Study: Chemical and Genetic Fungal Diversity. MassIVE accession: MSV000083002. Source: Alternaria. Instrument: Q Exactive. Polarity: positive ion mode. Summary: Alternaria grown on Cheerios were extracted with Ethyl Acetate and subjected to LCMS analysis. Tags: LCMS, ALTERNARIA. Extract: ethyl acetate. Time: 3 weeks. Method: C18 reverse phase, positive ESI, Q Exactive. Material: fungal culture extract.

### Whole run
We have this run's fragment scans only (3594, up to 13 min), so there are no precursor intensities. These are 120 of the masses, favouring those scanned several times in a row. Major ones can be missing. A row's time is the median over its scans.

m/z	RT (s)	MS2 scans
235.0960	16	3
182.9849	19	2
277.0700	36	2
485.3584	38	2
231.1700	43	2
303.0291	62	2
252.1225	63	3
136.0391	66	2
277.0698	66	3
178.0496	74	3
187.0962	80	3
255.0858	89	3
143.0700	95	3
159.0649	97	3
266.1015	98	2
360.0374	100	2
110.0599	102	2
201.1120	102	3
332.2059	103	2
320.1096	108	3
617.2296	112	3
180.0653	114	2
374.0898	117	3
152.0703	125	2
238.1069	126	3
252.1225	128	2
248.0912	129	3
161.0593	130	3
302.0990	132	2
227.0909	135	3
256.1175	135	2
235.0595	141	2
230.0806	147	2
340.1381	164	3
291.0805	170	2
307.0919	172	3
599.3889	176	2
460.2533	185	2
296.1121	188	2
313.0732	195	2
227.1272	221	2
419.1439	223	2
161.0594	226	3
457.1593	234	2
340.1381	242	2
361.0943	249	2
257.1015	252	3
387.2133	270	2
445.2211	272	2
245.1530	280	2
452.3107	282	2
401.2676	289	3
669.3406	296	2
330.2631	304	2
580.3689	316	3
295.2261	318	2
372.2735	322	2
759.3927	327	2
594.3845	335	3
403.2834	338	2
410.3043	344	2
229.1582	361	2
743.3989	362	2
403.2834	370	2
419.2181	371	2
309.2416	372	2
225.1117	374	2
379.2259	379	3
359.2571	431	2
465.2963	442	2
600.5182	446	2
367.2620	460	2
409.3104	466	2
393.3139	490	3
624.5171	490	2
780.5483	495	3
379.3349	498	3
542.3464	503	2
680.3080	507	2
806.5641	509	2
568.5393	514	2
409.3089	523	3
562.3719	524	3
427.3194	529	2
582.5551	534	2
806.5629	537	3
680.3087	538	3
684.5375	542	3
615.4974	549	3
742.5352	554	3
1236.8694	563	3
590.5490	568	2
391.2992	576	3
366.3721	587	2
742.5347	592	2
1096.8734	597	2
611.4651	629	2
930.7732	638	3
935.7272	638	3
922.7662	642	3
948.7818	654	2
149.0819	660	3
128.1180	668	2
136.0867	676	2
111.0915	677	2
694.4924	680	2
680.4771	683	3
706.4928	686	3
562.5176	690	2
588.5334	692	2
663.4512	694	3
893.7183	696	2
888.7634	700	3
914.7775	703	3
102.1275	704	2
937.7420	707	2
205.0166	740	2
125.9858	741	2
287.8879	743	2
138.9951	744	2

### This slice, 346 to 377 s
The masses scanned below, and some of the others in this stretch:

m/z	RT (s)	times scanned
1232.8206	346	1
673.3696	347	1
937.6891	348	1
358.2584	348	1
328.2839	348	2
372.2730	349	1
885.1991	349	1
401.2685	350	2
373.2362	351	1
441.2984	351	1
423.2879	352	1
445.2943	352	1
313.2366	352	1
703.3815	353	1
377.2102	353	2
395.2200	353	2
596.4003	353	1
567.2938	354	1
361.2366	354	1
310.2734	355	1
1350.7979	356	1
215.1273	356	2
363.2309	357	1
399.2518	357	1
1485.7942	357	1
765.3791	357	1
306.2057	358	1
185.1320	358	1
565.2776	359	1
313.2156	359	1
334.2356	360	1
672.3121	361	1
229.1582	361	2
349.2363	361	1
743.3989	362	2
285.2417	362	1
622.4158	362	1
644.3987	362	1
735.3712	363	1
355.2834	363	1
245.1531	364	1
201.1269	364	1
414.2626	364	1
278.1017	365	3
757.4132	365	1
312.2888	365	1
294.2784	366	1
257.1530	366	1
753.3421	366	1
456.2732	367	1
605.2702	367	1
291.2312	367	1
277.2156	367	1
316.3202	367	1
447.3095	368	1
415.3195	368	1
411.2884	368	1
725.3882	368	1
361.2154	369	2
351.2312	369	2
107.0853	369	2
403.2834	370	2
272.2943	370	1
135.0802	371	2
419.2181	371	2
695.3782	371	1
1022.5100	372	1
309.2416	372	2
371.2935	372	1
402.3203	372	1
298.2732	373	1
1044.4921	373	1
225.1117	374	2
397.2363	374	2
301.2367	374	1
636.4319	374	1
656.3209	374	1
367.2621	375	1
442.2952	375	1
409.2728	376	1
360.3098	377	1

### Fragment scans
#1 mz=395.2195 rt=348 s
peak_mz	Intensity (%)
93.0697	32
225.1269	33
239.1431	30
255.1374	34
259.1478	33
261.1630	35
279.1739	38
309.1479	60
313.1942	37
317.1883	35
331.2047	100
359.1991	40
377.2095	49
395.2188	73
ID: Ion C25H31O4+, likely [M+H]+ of C25H30O4; structure open.
Annotated peaks:
m/z 395.2188 precursor
m/z 377.2095 C25H29O3+ (H2O lost)
m/z 359.1991 C25H27O2+ (2 H2O lost)
m/z 331.2047 C24H27O+ (CH2O2 + H2O lost)
m/z 317.1883 C23H25O+ (C2H6O3 lost)
m/z 313.1942 C24H25+
m/z 309.1479 C20H21O3+ (C5H10O lost)
m/z 279.1739 C20H23O+
m/z 261.1630 C20H21+
m/z 259.1478 C20H19+
m/z 255.1374 C17H19O2+
m/z 239.1431 C17H19O+
m/z 225.1269 C16H17O+
m/z 93.0697 C7H9+
Ranked candidates for C25H30O4 [M+H]+:
12% Curvulaide A, CC(=O)Cc1c(C)cc2c(c1C=C(C)C=C(C)C=CC(=O)O)C(C)C(=O)C(C)C2
88% not listed

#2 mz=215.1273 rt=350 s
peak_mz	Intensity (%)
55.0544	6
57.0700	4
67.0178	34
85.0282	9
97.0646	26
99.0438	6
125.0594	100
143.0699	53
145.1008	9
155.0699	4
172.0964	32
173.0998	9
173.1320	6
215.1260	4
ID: Ion C11H19O4+, likely [M+H]+ of C11H18O4; structure open.
Annotated peaks:
m/z 215.1260 precursor
m/z 155.0699 C8H11O3+ (C3H8O lost)
m/z 143.0699 C7H11O3+ (C4H8O lost)
m/z 125.0594 C7H9O2+ (C4H10O2 lost)
m/z 99.0438 C5H7O2+
m/z 97.0646 C6H9O+
m/z 85.0282 C4H5O2+
m/z 67.0178 C4H3O+
m/z 57.0700 C4H9+
m/z 55.0544 C4H7+

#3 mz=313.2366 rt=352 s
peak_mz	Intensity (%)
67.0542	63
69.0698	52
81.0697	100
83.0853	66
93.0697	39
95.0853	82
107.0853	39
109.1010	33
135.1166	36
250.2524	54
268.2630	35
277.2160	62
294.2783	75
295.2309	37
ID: The ion is C18H33O4+.
Annotated peaks:
m/z 277.2160 C18H29O2+ (2 H2O lost)
m/z 135.1166 C10H15+
m/z 109.1010 C8H13+
m/z 107.0853 C8H11+
m/z 95.0853 C7H11+
m/z 93.0697 C7H9+
m/z 83.0853 C6H11+
m/z 81.0697 C6H9+
m/z 69.0698 C5H9+
m/z 67.0542 C5H7+

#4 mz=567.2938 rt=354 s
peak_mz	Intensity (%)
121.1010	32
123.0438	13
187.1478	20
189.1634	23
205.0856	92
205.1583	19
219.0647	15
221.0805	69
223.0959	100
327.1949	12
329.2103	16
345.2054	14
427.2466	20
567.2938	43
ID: The ion is C33H43O8+.
Annotated peaks:
m/z 567.2938 precursor
m/z 427.2466 C26H35O5+
m/z 345.2054 C21H29O4+
m/z 329.2103 C21H29O3+
m/z 327.1949 C21H27O3+
m/z 223.0959 C12H15O4+
m/z 221.0805 C12H13O4+
m/z 219.0647 C12H11O4+
m/z 205.1583 C14H21O+
m/z 205.0856 C12H13O3+
m/z 189.1634 C14H21+
m/z 187.1478 C14H19+
m/z 123.0438 C7H7O2+
m/z 121.1010 C9H13+

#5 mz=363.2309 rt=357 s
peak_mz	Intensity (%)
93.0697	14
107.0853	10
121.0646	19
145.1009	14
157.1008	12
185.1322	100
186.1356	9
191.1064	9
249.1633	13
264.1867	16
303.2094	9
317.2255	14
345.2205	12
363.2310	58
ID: The ion is C25H31O2+.
Annotated peaks:
m/z 363.2310 precursor
m/z 345.2205 C25H29O+ (H2O lost)
m/z 317.2255 C24H29+ (CH2O2 lost)
m/z 303.2094 C23H27+ (C2H4O2 lost)
m/z 264.1867 C20H24+•
m/z 249.1633 C19H21+
m/z 191.1064 C12H15O2+
m/z 185.1322 C14H17+
m/z 157.1008 C12H13+
m/z 145.1009 C11H13+
m/z 121.0646 C8H9O+
m/z 107.0853 C8H11+
m/z 93.0697 C7H9+

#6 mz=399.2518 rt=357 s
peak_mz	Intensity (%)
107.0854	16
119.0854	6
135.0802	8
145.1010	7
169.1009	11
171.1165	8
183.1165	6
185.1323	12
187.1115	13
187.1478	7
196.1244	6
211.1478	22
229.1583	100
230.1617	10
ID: The ion is C25H35O4+.
Annotated peaks:
m/z 229.1583 C16H21O+
m/z 211.1478 C16H19+
m/z 187.1478 C14H19+
m/z 187.1115 C13H15O+
m/z 185.1323 C14H17+
m/z 183.1165 C14H15+
m/z 171.1165 C13H15+
m/z 169.1009 C13H13+
m/z 145.1010 C11H13+
m/z 135.0802 C9H11O+
m/z 119.0854 C9H11+
m/z 107.0854 C8H11+

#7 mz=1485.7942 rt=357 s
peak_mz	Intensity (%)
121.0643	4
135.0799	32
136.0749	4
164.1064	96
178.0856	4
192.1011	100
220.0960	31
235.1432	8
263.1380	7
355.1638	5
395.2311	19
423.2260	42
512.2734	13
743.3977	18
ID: Low-mass fragments fit 164.1064 C10H14NO+, 135.0799 C9H11O+.

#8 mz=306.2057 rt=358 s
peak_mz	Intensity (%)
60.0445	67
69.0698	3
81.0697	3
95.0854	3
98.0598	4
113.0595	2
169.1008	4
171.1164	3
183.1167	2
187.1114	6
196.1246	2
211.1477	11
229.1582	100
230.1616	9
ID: The ion is C18H28NO3+.
Annotated peaks:
m/z 229.1582 C16H21O+ (C2H7NO2 lost)
m/z 211.1477 C16H19+
m/z 187.1114 C13H15O+

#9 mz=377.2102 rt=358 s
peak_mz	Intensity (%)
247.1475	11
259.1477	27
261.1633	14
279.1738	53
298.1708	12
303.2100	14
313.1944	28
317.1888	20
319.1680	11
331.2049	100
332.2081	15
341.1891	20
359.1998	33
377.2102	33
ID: The ion is C25H29O3+.
Annotated peaks:
m/z 377.2102 precursor
m/z 359.1998 C25H27O2+ (H2O lost)
m/z 341.1891 C25H25O+ (2 H2O lost)
m/z 331.2049 C24H27O+ (CH2O2 lost)
m/z 319.1680 C22H23O2+ (C3H6O lost)
m/z 317.1888 C23H25O+ (C2H4O2 lost)
m/z 313.1944 C24H25+ (CH2O2 + H2O lost)
m/z 303.2100 C23H27+ (C2H2O3 lost)
m/z 298.1708 C23H22+•
m/z 279.1738 C20H23O+ (C5H6O2 lost)
m/z 261.1633 C20H21+
m/z 259.1477 C20H19+
m/z 247.1475 C19H19+

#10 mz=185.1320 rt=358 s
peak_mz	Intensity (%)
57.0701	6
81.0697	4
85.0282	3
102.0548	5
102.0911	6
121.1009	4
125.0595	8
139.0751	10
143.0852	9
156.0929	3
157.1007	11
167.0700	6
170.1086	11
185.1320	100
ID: The ion is C14H17+.
Annotated peaks:
m/z 185.1320 precursor
m/z 170.1086 C13H14+•
m/z 157.1007 C12H13+ (C2H4 lost)
m/z 156.0929 C12H12+•
m/z 143.0852 C11H11+ (C3H6 lost)
m/z 121.1009 C9H13+ (C5H4 lost)
m/z 81.0697 C6H9+
m/z 57.0701 C4H9+

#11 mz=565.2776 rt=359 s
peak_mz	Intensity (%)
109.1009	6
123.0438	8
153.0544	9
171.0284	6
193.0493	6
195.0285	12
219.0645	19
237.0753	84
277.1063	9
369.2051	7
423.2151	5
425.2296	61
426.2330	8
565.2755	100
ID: Low-mass fragments fit 171.0284 C7H7O5+, 153.0544 C8H9O3+, 123.0438 C7H7O2+, 109.1009 C8H13+.

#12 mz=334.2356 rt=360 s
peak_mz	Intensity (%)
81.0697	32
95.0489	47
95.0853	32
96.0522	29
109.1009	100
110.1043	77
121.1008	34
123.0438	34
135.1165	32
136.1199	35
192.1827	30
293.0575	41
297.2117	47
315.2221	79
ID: Tentative composition C20H32NO3+. A better scan would help confirm this.

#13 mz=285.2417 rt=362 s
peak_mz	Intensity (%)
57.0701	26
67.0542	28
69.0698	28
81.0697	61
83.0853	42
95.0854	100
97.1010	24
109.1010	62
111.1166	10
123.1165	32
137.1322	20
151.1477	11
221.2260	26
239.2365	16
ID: The ion is C17H33O3+.
Annotated peaks:
m/z 239.2365 C16H31O+ (CH2O2 lost)
m/z 221.2260 C16H29+ (CH2O2 + H2O lost)
m/z 151.1477 C11H19+
m/z 137.1322 C10H17+
m/z 123.1165 C9H15+
m/z 111.1166 C8H15+
m/z 109.1010 C8H13+
m/z 97.1010 C7H13+
m/z 95.0854 C7H11+
m/z 83.0853 C6H11+
m/z 81.0697 C6H9+
m/z 69.0698 C5H9+
m/z 67.0542 C5H7+
m/z 57.0701 C4H9+

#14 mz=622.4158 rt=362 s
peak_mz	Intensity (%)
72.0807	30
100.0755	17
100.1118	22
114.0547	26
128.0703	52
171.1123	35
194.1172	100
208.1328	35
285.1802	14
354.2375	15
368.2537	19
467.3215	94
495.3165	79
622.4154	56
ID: Ion C32H56N5O7+, likely [M+H]+ of C32H55N5O7; structure open. Likely class: Peptidomimetics.
Annotated peaks:
m/z 622.4154 precursor
m/z 495.3165 C25H43N4O6+
m/z 467.3215 C24H43N4O5+
m/z 368.2537 C19H34N3O4+
m/z 354.2375 C18H32N3O4+
m/z 285.1802 C14H25N2O4+
m/z 208.1328 C12H18NO2+
m/z 194.1172 C11H16NO2+
m/z 171.1123 C8H15N2O2+
m/z 128.0703 C6H10NO2+
m/z 114.0547 C5H8NO2+
m/z 100.1118 C6H14N+
m/z 100.0755 C5H10NO+
m/z 72.0807 C4H10N+

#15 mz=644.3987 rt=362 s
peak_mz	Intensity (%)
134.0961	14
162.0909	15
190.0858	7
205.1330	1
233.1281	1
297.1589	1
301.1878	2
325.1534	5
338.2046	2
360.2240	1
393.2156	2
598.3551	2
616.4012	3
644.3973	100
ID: Appears at about the same time as scan 14, and the two masses fit one molecule, C32H55N5O7, as [M+H]+ there and [M+Na]+ here. That would make the ion C32H55N5NaO7+.
Annotated peaks:
m/z 644.3973 precursor
m/z 616.4012 C31H55N5NaO6+ (CO lost)
m/z 598.3551 C30H49N5NaO6+ (C2H6O lost)
m/z 338.2046 C15H29N3NaO4+
m/z 325.1534 C19H21N2O3+
m/z 301.1878 C16H26N2NaO2+
m/z 297.1589 C18H21N2O2+
m/z 233.1281 C13H17N2O2+
m/z 205.1330 C12H17N2O+
m/z 190.0858 C11H12NO2+
m/z 162.0909 C10H12NO+
m/z 134.0961 C9H12N+

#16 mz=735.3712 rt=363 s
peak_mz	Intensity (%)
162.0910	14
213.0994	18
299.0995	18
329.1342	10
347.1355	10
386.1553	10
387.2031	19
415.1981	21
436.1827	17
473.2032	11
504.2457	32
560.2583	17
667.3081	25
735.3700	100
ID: Precursor loses C5H8 to 667.3081.

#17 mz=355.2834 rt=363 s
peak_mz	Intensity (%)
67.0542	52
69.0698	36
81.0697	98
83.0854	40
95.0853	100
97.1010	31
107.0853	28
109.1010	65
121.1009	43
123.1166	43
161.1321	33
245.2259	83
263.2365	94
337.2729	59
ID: The ion is C21H39O4+.
Annotated peaks:
m/z 337.2729 C21H37O3+ (H2O lost)
m/z 263.2365 C18H31O+ (C3H8O3 lost)
m/z 245.2259 C18H29+
m/z 161.1321 C12H17+
m/z 123.1166 C9H15+
m/z 121.1009 C9H13+
m/z 109.1010 C8H13+
m/z 107.0853 C8H11+
m/z 97.1010 C7H13+
m/z 95.0853 C7H11+
m/z 83.0854 C6H11+
m/z 81.0697 C6H9+
m/z 69.0698 C5H9+
m/z 67.0542 C5H7+

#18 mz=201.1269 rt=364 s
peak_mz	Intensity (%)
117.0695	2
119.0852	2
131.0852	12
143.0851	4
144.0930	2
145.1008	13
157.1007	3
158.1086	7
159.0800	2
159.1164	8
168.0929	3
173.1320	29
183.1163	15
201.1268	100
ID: The ion is C14H17O+.
Annotated peaks:
m/z 201.1268 precursor
m/z 183.1163 C14H15+ (H2O lost)
m/z 173.1320 C13H17+ (CO lost)
m/z 168.0929 C13H12+•
m/z 159.1164 C12H15+ (C2H2O lost)
m/z 159.0800 C11H11O+ (C3H6 lost)
m/z 158.1086 C12H14+•
m/z 157.1007 C12H13+ (C2H4O lost)
m/z 145.1008 C11H13+ (C3H4O lost)
m/z 143.0851 C11H11+ (C3H6O lost)
m/z 131.0852 C10H11+ (C4H6O lost)
m/z 119.0852 C9H11+ (C5H6O lost)
m/z 117.0695 C9H9+ (C5H8O lost)

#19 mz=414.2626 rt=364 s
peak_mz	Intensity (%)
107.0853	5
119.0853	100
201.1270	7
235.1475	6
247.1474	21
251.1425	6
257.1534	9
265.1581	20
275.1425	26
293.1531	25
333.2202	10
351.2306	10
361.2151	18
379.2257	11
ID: Tentative composition C25H36NO4+. Another ion of the same compound would help confirm this.
Annotated peaks:
m/z 379.2257 C25H31O3+ (H2O + NH3 lost)
m/z 361.2151 C25H29O2+ (2 H2O + NH3 lost)
m/z 351.2306 C24H31O2+ (CH5NO2 lost)
m/z 333.2202 C24H29O+
m/z 265.1581 C19H21O+
m/z 257.1534 C17H21O2+
m/z 251.1425 C18H19O+
m/z 235.1475 C18H19+
m/z 201.1270 C14H17O+
m/z 119.0853 C9H11+
m/z 107.0853 C8H11+

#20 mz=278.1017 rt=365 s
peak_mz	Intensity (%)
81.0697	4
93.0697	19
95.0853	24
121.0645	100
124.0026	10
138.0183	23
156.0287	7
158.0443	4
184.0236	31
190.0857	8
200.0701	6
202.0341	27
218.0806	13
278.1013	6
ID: [M+H]+ of C14H15NO5, probably MCA17-1, CC=CC=CC=CC(O)=C1C(=O)NC(CC(=O)O)C1=O.
Annotated peaks:
m/z 278.1013 precursor
m/z 218.0806 C12H12NO3+ (piece *C1NC(=O)C(=C(O)C=CC=CC=CC)C1=O)
m/z 200.0701 C12H10NO2+ (C2H6O3 lost)
m/z 190.0857 C11H12NO2+ (C3H4O3 lost)
m/z 184.0236 C7H6NO5+ (piece *C(O)=C1C(=O)NC(CC(=O)O)C1=O)
m/z 158.0443 C6H8NO4+
m/z 156.0287 C6H6NO4+
m/z 138.0183 C6H4NO3+
m/z 121.0645 C8H9O+
m/z 95.0853 C7H11+ (piece *C=CC=CC=CC)
m/z 93.0697 C7H9+ (piece *C=CC=CC=CC)
Ranked candidates for C14H15NO5 [M+H]+:
74% MCA17-1, CC=CC=CC=CC(O)=C1C(=O)NC(CC(=O)O)C1=O
26% not listed

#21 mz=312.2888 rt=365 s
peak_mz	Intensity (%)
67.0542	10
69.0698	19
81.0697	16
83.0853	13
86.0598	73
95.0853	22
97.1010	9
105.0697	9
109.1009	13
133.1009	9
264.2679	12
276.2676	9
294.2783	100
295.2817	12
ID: A weak lead: SPB 19:2;O2, C19H37NO2, [M+H]+.
Annotated peaks:
m/z 294.2783 C19H36NO+ (H2O lost)
m/z 276.2676 C19H34N+ (2 H2O lost)
m/z 264.2679 C18H34N+ (CH4O2 lost)
m/z 133.1009 C10H13+
m/z 109.1009 C8H13+
m/z 105.0697 C8H9+
m/z 97.1010 C7H13+
m/z 95.0853 C7H11+
m/z 86.0598 C4H8NO+
m/z 83.0853 C6H11+
m/z 81.0697 C6H9+
m/z 69.0698 C5H9+
m/z 67.0542 C5H7+

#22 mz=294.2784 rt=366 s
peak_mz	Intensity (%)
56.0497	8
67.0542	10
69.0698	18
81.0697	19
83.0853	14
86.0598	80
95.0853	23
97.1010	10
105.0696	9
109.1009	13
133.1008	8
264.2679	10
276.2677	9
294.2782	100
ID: Comes out with scan 21, and the two masses fit one molecule, C19H37NO2, as [M+H]+ there and [M+H-H2O]+ here. So this ion is probably C19H36NO+.
Annotated peaks:
m/z 294.2782 precursor
m/z 276.2677 C19H34N+ (H2O lost)
m/z 264.2679 C18H34N+ (CH2O lost)
m/z 133.1008 C10H13+
m/z 109.1009 C8H13+
m/z 105.0696 C8H9+
m/z 97.1010 C7H13+
m/z 95.0853 C7H11+
m/z 86.0598 C4H8NO+
m/z 83.0853 C6H11+
m/z 81.0697 C6H9+
m/z 69.0698 C5H9+
m/z 67.0542 C5H7+
m/z 56.0497 C3H6N+

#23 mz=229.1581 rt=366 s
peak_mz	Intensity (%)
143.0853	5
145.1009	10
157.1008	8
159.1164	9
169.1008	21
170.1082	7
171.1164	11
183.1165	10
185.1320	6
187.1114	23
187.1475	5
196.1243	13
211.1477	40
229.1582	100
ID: The ion is C16H21O+.
Annotated peaks:
m/z 229.1582 precursor
m/z 211.1477 C16H19+ (H2O lost)
m/z 196.1243 C15H16+•
m/z 187.1475 C14H19+ (C2H2O lost)
m/z 187.1114 C13H15O+ (C3H6 lost)
m/z 185.1320 C14H17+ (C2H4O lost)
m/z 183.1165 C14H15+ (C2H6O lost)
m/z 171.1164 C13H15+ (C3H6O lost)
m/z 170.1082 C13H14+•
m/z 169.1008 C13H13+ (C3H8O lost)
m/z 159.1164 C12H15+ (C4H6O lost)
m/z 157.1008 C12H13+ (C4H8O lost)
m/z 145.1009 C11H13+ (C5H8O lost)
m/z 143.0853 C11H11+ (C5H10O lost)

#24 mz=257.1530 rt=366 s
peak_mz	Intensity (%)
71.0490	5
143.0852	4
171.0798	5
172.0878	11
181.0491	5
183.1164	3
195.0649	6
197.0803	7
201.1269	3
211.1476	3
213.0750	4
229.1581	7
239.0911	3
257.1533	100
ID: The ion is C17H21O2+.
Annotated peaks:
m/z 257.1533 precursor
m/z 229.1581 C16H21O+ (CO lost)
m/z 211.1476 C16H19+ (CH2O2 lost)
m/z 201.1269 C14H17O+ (C3H4O lost)
m/z 183.1164 C14H15+ (C3H6O2 lost)
m/z 172.0878 C12H12O+•
m/z 171.0798 C12H11O+ (C5H10O lost)
m/z 143.0852 C11H11+
m/z 71.0490 C4H7O+
Ranked candidates for C17H20O2 [M+H]+:
10% CCCC12CCc3cc(O)ccc3C1=C(C)C(=O)C2
10% COc1ccc2c(c1)CCC1=C(C)C(=O)CCC12C
80% not listed

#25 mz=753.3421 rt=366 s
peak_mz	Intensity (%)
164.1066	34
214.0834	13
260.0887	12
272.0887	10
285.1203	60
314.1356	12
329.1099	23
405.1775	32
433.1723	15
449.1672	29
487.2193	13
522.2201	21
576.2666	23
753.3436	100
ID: Low-mass fragments fit 164.1066 C10H14NO+.

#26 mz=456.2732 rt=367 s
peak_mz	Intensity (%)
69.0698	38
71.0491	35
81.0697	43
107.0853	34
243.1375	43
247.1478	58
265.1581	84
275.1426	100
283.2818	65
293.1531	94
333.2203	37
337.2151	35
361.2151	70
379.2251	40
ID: Tentative composition C27H38NO5+.
Annotated peaks:
m/z 379.2251 C25H31O3+ (C2H7NO2 lost)
m/z 361.2151 C25H29O2+
m/z 337.2151 C23H29O2+
m/z 333.2203 C24H29O+
m/z 293.1531 C20H21O2+
m/z 265.1581 C19H21O+
m/z 247.1478 C19H19+
m/z 243.1375 C16H19O2+
m/z 107.0853 C8H11+
m/z 81.0697 C6H9+
m/z 71.0491 C4H7O+
m/z 69.0698 C5H9+

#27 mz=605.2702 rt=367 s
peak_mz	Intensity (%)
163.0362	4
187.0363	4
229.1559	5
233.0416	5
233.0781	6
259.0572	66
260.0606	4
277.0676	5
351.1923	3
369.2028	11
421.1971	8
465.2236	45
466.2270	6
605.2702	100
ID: Ion C33H42NaO9+, likely [M+Na]+ of C33H42O9; structure open.
Annotated peaks:
m/z 605.2702 precursor
m/z 465.2236 C26H34NaO6+
m/z 421.1971 C24H30NaO5+
m/z 369.2028 C21H30NaO4+
m/z 351.1923 C21H28NaO3+
m/z 277.0676 C12H14NaO6+
m/z 259.0572 C12H12NaO5+
m/z 233.0781 C11H14NaO4+
m/z 233.0416 C10H10NaO5+
m/z 229.1559 C14H22NaO+
m/z 187.0363 C9H8NaO3+
m/z 163.0362 C7H8NaO3+

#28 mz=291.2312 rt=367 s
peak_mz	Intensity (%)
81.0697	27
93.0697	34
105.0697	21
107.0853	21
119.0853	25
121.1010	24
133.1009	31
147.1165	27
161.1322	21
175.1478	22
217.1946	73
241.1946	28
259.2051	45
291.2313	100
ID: The ion is C19H31O2+.
Annotated peaks:
m/z 291.2313 precursor
m/z 259.2051 C18H27O+ (CH4O lost)
m/z 241.1946 C18H25+
m/z 217.1946 C16H25+ (C3H6O2 lost)
m/z 175.1478 C13H19+
m/z 161.1322 C12H17+
m/z 147.1165 C11H15+
m/z 133.1009 C10H13+
m/z 121.1010 C9H13+
m/z 119.0853 C9H11+
m/z 107.0853 C8H11+
m/z 105.0697 C8H9+
m/z 93.0697 C7H9+
m/z 81.0697 C6H9+

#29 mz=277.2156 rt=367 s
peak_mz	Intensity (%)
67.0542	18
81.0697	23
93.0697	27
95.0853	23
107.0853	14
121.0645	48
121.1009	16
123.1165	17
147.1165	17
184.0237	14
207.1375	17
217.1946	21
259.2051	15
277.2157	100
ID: The ion is C18H29O2+. May be an in-source fragment.
Annotated peaks:
m/z 277.2157 precursor
m/z 259.2051 C18H27O+ (H2O lost)
m/z 217.1946 C16H25+ (C2H4O2 lost)
m/z 207.1375 C13H19O2+ (C5H10 lost)
m/z 147.1165 C11H15+
m/z 123.1165 C9H15+
m/z 121.1009 C9H13+
m/z 121.0645 C8H9O+
m/z 107.0853 C8H11+
m/z 95.0853 C7H11+
m/z 93.0697 C7H9+
m/z 81.0697 C6H9+
m/z 67.0542 C5H7+

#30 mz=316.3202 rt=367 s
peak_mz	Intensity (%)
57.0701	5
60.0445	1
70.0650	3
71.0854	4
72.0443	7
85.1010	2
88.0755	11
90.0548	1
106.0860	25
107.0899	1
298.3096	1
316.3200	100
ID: The ion is C19H42NO2+.
Annotated peaks:
m/z 316.3200 precursor
m/z 298.3096 C19H40NO+ (H2O lost)
m/z 85.1010 C6H13+
m/z 71.0854 C5H11+
m/z 57.0701 C4H9+

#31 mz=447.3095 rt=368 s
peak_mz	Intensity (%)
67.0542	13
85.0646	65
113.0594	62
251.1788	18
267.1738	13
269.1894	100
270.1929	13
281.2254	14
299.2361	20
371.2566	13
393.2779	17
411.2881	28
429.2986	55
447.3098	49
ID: The ion is C27H43O5+.
Annotated peaks:
m/z 447.3098 precursor
m/z 429.2986 C27H41O4+ (H2O lost)
m/z 411.2881 C27H39O3+ (2 H2O lost)
m/z 393.2779 C27H37O2+ (3 H2O lost)
m/z 371.2566 C24H35O3+ (C3H8O2 lost)
m/z 299.2361 C21H31O+
m/z 281.2254 C21H29+
m/z 269.1894 C19H25O+
m/z 113.0594 C6H9O2+
m/z 85.0646 C5H9O+
m/z 67.0542 C5H7+

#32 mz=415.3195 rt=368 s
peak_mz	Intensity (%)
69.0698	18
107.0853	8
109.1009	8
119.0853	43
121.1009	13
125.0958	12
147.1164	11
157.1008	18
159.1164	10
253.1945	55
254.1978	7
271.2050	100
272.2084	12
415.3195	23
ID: C27H42O3, [M+H]+: diosgenin or an isomer (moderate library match). CC1CCC2(OC1)OC1CC3C4CC=C5CC(O)CCC5(C)C4CCC3(C)C1C2C.
Annotated peaks:
m/z 415.3195 precursor
m/z 271.2050 C19H27O+
m/z 253.1945 C19H25+
m/z 159.1164 C12H15+
m/z 157.1008 C12H13+
m/z 147.1164 C11H15+
m/z 121.1009 C9H13+
m/z 119.0853 C9H11+
m/z 109.1009 C8H13+
m/z 107.0853 C8H11+

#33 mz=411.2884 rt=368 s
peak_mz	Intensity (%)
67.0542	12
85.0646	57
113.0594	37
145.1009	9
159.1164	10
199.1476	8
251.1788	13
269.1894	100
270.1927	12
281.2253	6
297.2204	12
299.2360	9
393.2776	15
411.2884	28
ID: The ion is C27H39O3+.
Annotated peaks:
m/z 411.2884 precursor
m/z 393.2776 C27H37O2+ (H2O lost)
m/z 299.2360 C21H31O+
m/z 297.2204 C21H29O+
m/z 281.2253 C21H29+
m/z 269.1894 C19H25O+
m/z 251.1788 C19H23+
m/z 199.1476 C15H19+
m/z 159.1164 C12H15+
m/z 145.1009 C11H13+
m/z 113.0594 C6H9O2+
m/z 85.0646 C5H9O+
m/z 67.0542 C5H7+

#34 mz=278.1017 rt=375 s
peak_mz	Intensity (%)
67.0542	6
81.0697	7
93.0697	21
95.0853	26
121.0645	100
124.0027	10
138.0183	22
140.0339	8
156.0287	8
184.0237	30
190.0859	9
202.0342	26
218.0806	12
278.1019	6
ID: [M+H]+ of C14H15NO5, probably MCA17-1, CC=CC=CC=CC(O)=C1C(=O)NC(CC(=O)O)C1=O.
Annotated peaks:
m/z 278.1019 precursor
m/z 218.0806 C12H12NO3+ (piece *C1NC(=O)C(=C(O)C=CC=CC=CC)C1=O)
m/z 190.0859 C11H12NO2+ (C3H4O3 lost)
m/z 184.0237 C7H6NO5+ (piece *C(O)=C1C(=O)NC(CC(=O)O)C1=O)
m/z 156.0287 C6H6NO4+
m/z 140.0339 C6H6NO3+
m/z 138.0183 C6H4NO3+
m/z 121.0645 C8H9O+
m/z 95.0853 C7H11+ (piece *C=CC=CC=CC)
m/z 93.0697 C7H9+ (piece *C=CC=CC=CC)
m/z 81.0697 C6H9+
m/z 67.0542 C5H7+ (piece *C=CC=CC)
Ranked candidates for C14H15NO5 [M+H]+:
74% MCA17-1, CC=CC=CC=CC(O)=C1C(=O)NC(CC(=O)O)C1=O
26% not listed

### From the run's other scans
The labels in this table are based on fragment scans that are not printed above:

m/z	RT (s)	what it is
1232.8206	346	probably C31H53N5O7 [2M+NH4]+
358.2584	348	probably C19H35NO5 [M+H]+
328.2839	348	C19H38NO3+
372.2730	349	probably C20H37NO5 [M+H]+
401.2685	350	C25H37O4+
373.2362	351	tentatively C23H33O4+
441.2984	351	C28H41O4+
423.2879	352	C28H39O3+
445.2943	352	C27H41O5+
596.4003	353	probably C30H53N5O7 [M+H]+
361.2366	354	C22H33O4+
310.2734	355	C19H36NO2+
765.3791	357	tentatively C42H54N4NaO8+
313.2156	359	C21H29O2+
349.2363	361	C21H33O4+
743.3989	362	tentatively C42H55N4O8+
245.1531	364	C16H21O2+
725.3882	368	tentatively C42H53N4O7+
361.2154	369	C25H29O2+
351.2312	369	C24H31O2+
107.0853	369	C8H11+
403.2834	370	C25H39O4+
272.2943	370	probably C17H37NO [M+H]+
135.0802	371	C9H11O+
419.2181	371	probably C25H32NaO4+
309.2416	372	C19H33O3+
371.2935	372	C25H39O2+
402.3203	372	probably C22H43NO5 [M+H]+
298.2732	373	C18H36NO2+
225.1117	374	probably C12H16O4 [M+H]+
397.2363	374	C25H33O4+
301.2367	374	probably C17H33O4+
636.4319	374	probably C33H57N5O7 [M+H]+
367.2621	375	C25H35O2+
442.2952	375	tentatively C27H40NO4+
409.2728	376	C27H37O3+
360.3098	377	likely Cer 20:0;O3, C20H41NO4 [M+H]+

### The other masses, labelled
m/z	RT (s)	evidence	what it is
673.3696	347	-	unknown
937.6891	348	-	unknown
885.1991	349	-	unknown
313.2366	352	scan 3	C18H33O4+
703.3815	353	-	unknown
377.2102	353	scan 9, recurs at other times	C25H29O3+ (perhaps background, or a peak's tail)
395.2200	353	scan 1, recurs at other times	probably C25H30O4 [M+H]+ (perhaps background, or a peak's tail)
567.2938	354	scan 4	C33H43O8+
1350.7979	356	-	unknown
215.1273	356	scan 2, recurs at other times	probably C11H18O4 [M+H]+ (perhaps background, or a peak's tail)
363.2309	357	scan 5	C25H31O2+
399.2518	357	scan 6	C25H35O4+
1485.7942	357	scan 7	unknown
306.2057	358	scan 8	C18H28NO3+
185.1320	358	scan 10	C14H17+
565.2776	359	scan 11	unknown
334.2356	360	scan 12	tentatively C20H32NO3+
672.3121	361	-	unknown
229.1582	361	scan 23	C16H21O+
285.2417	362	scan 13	C17H33O3+
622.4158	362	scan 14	probably C32H55N5O7 [M+H]+
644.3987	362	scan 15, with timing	probably [M+Na]+ of the molecule that gives 622.4158 (C32H55N5O7)
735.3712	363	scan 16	unknown
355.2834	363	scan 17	C21H39O4+
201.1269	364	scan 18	C14H17O+
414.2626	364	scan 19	tentatively C25H36NO4+
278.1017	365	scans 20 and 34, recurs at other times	likely MCA17-1, C14H15NO5 [M+H]+ (perhaps background, or a peak's tail)
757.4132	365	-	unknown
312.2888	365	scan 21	tentatively SPB 19:2;O2, C19H37NO2 [M+H]+
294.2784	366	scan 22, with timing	probably [M+H-H2O]+ of the molecule that gives 312.2888 (tentatively SPB 19:2;O2)
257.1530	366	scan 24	C17H21O2+
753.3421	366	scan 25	unknown
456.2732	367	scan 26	tentatively C27H38NO5+
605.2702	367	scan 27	probably C33H42O9 [M+Na]+
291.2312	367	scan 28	C19H31O2+
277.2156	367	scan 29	C18H29O2+
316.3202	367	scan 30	C19H42NO2+
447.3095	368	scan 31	C27H43O5+
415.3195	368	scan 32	tentatively diosgenin or an isomer, C27H42O3 [M+H]+
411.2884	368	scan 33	C27H39O3+
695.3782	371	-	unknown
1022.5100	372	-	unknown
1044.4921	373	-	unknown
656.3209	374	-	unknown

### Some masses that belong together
- At 362 s, 2 masses probably come from one molecule, C32H55N5O7: 622.4158 [M+H]+ and 644.3987 [M+Na]+.
- At 365 s, 2 masses probably come from one molecule, tentatively SPB 19:2;O2 (C19H37NO2): 312.2888 [M+H]+ and 294.2784 [M+H-H2O]+.